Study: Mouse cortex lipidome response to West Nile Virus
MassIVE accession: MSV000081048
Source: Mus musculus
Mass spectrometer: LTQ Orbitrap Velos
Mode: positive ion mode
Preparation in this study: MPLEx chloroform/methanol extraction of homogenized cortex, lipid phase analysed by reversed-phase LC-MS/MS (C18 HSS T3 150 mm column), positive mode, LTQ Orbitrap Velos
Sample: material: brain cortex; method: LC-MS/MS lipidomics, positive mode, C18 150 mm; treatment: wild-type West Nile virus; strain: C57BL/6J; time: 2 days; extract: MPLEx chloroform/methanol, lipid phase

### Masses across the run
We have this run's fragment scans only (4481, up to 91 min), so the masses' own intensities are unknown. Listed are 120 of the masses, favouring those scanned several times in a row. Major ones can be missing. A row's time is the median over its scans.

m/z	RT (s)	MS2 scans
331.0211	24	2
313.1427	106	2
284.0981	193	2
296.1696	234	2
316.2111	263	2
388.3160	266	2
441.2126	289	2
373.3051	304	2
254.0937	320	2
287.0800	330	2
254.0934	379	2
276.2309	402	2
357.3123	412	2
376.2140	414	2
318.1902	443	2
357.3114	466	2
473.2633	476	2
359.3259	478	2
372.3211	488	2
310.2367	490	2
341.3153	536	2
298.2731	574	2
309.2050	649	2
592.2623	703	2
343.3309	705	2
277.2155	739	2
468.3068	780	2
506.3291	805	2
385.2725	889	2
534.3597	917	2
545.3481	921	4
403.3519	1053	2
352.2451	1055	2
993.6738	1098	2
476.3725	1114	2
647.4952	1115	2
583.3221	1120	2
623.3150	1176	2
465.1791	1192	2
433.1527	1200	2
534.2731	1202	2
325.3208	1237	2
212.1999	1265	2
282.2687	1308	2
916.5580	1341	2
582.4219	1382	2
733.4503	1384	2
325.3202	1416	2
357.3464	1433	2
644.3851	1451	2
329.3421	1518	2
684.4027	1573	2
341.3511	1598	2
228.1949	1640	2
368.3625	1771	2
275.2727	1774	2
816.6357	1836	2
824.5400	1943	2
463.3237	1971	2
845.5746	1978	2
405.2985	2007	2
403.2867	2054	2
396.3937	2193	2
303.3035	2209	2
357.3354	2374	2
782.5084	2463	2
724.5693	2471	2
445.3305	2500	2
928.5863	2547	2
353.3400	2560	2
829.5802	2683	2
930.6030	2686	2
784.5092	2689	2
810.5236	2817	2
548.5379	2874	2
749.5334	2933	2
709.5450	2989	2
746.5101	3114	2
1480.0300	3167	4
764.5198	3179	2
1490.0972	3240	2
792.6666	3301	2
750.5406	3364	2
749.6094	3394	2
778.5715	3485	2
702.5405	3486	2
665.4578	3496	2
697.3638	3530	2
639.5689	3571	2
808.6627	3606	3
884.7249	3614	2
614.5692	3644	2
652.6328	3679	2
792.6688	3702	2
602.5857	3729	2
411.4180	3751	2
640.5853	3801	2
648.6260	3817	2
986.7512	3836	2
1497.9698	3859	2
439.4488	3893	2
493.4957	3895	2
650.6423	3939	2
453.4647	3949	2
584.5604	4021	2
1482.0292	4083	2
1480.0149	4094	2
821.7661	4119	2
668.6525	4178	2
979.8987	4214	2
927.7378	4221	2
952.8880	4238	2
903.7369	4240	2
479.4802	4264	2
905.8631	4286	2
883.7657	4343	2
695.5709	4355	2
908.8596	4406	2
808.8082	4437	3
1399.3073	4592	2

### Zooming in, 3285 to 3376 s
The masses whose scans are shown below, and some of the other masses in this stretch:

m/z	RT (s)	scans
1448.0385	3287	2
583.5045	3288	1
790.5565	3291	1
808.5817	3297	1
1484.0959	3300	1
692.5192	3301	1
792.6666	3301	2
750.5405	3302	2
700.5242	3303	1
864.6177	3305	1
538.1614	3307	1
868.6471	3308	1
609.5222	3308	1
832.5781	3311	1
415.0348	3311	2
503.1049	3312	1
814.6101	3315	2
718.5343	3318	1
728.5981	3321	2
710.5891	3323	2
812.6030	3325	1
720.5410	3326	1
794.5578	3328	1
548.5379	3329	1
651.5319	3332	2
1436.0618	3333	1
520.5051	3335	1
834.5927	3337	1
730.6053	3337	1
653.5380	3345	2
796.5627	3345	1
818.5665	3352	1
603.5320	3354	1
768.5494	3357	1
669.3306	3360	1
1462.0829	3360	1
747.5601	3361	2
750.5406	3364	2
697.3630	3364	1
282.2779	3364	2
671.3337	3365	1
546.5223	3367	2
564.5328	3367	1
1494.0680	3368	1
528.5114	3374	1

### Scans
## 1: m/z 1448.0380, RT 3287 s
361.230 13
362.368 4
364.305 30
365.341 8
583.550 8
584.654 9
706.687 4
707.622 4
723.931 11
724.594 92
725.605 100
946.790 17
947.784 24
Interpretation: Tentative composition C82H149N2O14P2+. This ion alone may not settle the call. Much of the strong signal is not assigned to this ion.

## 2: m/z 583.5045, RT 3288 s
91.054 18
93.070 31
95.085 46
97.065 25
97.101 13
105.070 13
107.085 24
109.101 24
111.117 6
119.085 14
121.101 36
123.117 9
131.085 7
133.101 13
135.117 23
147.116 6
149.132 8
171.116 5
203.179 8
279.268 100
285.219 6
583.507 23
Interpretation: Tentative composition C39H67O3+.
Fragment ions: m/z 583.507 C39H67O3+ (precursor); m/z 279.268 C19H35O+; m/z 203.179 C15H23+; m/z 171.116 C13H15+; m/z 149.132 C11H17+; m/z 147.116 C11H15+; m/z 135.117 C10H15+; m/z 133.101 C10H13+; m/z 131.085 C10H11+; m/z 123.117 C9H15+; m/z 121.101 C9H13+; m/z 119.085 C9H11+; m/z 111.117 C8H15+; m/z 109.101 C8H13+; m/z 107.085 C8H11+; m/z 105.070 C8H9+; m/z 97.101 C7H13+; m/z 97.065 C6H9O+; m/z 95.085 C7H11+; m/z 93.070 C7H9+; m/z 91.054 C7H7+

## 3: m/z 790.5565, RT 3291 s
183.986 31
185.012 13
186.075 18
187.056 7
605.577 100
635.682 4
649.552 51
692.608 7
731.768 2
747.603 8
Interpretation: Tentative composition C42H81NO10P+.
Fragment ions: m/z 649.552 C37H78O6P+; m/z 186.075 C8H12NO4+

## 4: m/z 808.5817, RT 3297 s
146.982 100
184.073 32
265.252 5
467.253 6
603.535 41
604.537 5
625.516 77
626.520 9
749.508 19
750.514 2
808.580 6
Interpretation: Tentatively the lipid PC 36:2 (C44H84NO8P, [M+Na]+). This scan alone may not settle the call.
Fragment ions: m/z 808.580 C44H84NNaO8P+ (precursor); m/z 749.508 C41H75NaO8P+; m/z 603.535 C39H71O4+; m/z 467.253 C23H41NaO6P+; m/z 265.252 C18H33O+; m/z 146.982 C2H5NaO4P+

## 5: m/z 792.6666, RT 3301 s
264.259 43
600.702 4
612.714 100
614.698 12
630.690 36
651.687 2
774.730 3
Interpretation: Ion formula C48H90NO7+; adduct and structure open. This scan alone may not settle the call. Much of the strong signal is not assigned to this ion.

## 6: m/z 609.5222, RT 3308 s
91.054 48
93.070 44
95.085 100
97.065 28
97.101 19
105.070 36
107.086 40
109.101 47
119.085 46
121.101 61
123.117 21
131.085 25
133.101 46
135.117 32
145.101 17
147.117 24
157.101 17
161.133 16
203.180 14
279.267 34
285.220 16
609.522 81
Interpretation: Tentative composition C41H69O3+. This ion alone may not settle the call.
Fragment ions: m/z 609.522 C41H69O3+ (precursor); m/z 285.220 C20H29O+; m/z 279.267 C19H35O+; m/z 203.180 C15H23+; m/z 161.133 C12H17+; m/z 157.101 C12H13+; m/z 147.117 C11H15+; m/z 145.101 C11H13+; m/z 135.117 C10H15+; m/z 133.101 C10H13+; m/z 131.085 C10H11+; m/z 123.117 C9H15+; m/z 121.101 C9H13+; m/z 119.085 C9H11+; m/z 109.101 C8H13+; m/z 107.086 C8H11+; m/z 105.070 C8H9+; m/z 97.101 C7H13+; m/z 97.065 C6H9O+; m/z 95.085 C7H11+; m/z 93.070 C7H9+; m/z 91.054 C7H7+

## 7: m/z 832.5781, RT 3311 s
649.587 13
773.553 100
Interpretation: Tentative composition C46H84NNaO8P+. This scan alone may not settle the call.

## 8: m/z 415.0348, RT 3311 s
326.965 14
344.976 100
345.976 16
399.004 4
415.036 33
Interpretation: Reads as inorganic or metal-containing ion.

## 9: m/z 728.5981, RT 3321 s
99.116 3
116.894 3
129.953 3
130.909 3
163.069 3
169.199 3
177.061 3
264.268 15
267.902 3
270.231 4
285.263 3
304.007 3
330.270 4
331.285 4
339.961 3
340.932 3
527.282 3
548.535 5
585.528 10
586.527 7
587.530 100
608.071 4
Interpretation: Tentative composition C42H82NO8+. This scan alone may not settle the call.

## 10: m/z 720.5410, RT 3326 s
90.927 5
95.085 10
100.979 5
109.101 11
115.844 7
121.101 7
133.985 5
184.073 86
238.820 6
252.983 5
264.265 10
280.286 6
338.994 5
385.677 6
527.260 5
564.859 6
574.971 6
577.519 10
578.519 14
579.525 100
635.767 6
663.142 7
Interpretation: Precursor loses C2H8NO4P to 579.525. Fragments with one fitting formula: 121.101 C9H13+, 109.101 C8H13+, 95.085 C7H11+. Formula: undetermined. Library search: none.

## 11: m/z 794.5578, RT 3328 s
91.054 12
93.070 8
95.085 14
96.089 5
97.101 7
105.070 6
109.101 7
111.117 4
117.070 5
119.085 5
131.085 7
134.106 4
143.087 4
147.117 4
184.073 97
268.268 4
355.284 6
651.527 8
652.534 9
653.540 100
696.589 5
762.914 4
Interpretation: Precursor loses C2H8NO4P to 653.540. Fragments with one fitting formula: 131.085 C10H11+, 119.085 C9H11+, 117.070 C9H9+, 109.101 C8H13+, 105.070 C8H9+, 97.101 C7H13+, 95.085 C7H11+, 93.070 C7H9+, 91.054 C7H7+. Formula: undetermined. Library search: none.

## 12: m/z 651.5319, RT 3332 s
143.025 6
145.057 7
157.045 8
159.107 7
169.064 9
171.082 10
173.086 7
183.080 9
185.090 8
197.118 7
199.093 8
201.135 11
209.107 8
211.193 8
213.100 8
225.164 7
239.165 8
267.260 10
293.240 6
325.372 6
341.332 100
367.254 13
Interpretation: Ion formula C43H71O4+; adduct and structure open. This scan alone may not settle the call. Much of the strong signal is not assigned to this ion.

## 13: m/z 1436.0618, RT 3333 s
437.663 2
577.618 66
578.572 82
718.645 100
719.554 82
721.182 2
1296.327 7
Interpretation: Tentative composition C78H153N2O16P2+. This ion alone may not settle the call. Much of the strong signal is not assigned to this ion.

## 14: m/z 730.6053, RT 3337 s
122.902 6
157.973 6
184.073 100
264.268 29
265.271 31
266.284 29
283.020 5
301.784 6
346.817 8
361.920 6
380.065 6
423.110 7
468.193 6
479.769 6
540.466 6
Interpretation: Tentatively the lipid CerP 42:1;O2 (C42H84NO6P, [M+H]+).
Fragment ions: m/z 266.284 C18H36N+; m/z 264.268 C18H34N+; m/z 184.073 C5H15NO4P+

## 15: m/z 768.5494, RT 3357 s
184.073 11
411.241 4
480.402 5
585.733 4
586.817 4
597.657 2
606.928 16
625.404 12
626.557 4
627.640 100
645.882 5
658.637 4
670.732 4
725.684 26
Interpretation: Tentative composition C43H79NO8P+. Much of the strong signal is not assigned to this ion.

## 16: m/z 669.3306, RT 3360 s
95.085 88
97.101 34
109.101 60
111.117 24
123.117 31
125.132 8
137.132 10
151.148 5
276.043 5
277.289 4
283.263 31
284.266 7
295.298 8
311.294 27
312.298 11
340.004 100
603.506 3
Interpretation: Fragments with one fitting formula: 137.132 C10H17+, 125.132 C9H17+, 123.117 C9H15+, 111.117 C8H15+, 109.101 C8H13+, 97.101 C7H13+, 95.085 C7H11+. Formula: undetermined. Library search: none.

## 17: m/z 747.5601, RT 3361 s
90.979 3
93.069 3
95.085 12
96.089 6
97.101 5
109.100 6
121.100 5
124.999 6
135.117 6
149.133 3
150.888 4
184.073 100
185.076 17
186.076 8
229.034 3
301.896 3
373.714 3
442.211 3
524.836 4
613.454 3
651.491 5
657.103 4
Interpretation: Tentatively the lipid PC 32:2 (C40H76NO8P, [M+NH4]+). This scan alone may not settle the call.
Fragment ions: m/z 184.073 C5H15NO4P+; m/z 135.117 C10H15+; m/z 124.999 C2H6O4P+; m/z 121.100 C9H13+; m/z 109.100 C8H13+; m/z 97.101 C7H13+; m/z 95.085 C7H11+

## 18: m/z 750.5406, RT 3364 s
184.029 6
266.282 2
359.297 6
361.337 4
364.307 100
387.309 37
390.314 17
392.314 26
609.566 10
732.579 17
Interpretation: Ion formula C43H77NO7P+; adduct and structure open. This scan alone may not settle the call.

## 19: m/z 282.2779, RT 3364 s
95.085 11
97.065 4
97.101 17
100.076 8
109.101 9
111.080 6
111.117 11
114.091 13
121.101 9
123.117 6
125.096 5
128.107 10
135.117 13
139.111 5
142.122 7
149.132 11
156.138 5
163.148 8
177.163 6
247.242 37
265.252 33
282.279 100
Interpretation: Tentatively the lipid FA 18:1 amide (C18H35NO, [M+H]+).
Fragment ions: m/z 282.279 C18H36NO+ (precursor); m/z 265.252 C18H33O+; m/z 247.242 C18H31+; m/z 156.138 C9H18NO+; m/z 149.132 C11H17+; m/z 142.122 C8H16NO+; m/z 139.111 C9H15O+; m/z 135.117 C10H15+; m/z 128.107 C7H14NO+; m/z 125.096 C8H13O+; m/z 123.117 C9H15+; m/z 121.101 C9H13+; m/z 114.091 C6H12NO+; m/z 111.117 C8H15+; m/z 111.080 C7H11O+; m/z 109.101 C8H13+; m/z 100.076 C5H10NO+; m/z 97.101 C7H13+; m/z 97.065 C6H9O+; m/z 95.085 C7H11+

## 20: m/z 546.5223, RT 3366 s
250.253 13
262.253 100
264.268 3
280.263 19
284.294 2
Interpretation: Tentatively the lipid Cer 36:2;O2 (C36H69NO3, [M+H-H2O]+).
Fragment ions: m/z 280.263 C18H34NO+; m/z 262.253 C18H32N+; m/z 250.253 C17H32N+

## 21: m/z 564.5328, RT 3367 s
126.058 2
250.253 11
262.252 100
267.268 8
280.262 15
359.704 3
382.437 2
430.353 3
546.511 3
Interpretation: Tentatively the lipid Cer 36:2;O2 (C36H69NO3, [M+H]+).
Fragment ions: m/z 280.262 C18H34NO+; m/z 267.268 C18H35O+; m/z 262.252 C18H32N+; m/z 250.253 C17H32N+

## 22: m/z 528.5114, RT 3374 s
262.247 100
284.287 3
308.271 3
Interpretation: Tentative composition C36H66NO+. This ion alone may not settle the call. Much of the strong signal is not assigned to this ion.

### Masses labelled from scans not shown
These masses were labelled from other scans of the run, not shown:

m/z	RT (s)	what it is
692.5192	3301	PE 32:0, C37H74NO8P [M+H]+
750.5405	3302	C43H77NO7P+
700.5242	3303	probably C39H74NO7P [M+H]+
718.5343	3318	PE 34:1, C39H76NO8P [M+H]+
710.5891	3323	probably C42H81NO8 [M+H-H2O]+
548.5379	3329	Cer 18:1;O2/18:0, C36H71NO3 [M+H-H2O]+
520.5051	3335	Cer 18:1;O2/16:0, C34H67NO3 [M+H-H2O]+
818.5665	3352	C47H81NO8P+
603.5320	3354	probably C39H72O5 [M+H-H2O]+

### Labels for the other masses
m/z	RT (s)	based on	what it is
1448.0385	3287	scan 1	tentatively C82H149N2O14P2+ (the spectrum may be mixed)
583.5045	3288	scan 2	tentatively C39H67O3+
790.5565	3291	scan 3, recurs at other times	tentatively C42H81NO10P+ (perhaps background, or a peak's tail)
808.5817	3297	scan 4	tentatively PC 36:2, C44H84NO8P [M+Na]+
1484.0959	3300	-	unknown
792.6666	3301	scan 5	probably C48H90NO7+ (the spectrum may be mixed)
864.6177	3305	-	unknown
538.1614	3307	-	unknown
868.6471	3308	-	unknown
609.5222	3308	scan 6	tentatively C41H69O3+
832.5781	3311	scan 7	tentatively C46H84NNaO8P+
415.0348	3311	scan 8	probably an inorganic or metal-containing ion
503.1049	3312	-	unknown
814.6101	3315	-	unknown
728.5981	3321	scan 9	tentatively C42H82NO8+
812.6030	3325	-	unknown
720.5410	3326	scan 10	unknown
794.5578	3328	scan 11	unknown
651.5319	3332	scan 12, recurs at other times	probably C43H71O4+ (the spectrum may be mixed) (perhaps background, or a peak's tail)
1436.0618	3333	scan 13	tentatively C78H153N2O16P2+ (the spectrum may be mixed)
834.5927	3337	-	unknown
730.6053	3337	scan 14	tentatively CerP 42:1;O2, C42H84NO6P [M+H]+
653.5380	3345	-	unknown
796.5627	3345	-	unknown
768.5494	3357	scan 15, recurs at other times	tentatively C43H79NO8P+ (the spectrum may be mixed) (perhaps background, or a peak's tail)
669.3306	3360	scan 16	unknown
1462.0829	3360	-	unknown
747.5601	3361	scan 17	tentatively PC 32:2, C40H76NO8P [M+NH4]+
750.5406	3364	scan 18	probably C43H77NO7P+
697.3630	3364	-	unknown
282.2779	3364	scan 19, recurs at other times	tentatively FA 18:1 amide, C18H35NO [M+H]+, usually a lab contaminant (perhaps background, or a peak's tail)
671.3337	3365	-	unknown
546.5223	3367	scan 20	tentatively Cer 36:2;O2, C36H69NO3 [M+H-H2O]+
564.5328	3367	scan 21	tentatively Cer 36:2;O2, C36H69NO3 [M+H]+
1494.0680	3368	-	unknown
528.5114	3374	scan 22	tentatively C36H66NO+ (the spectrum may be mixed)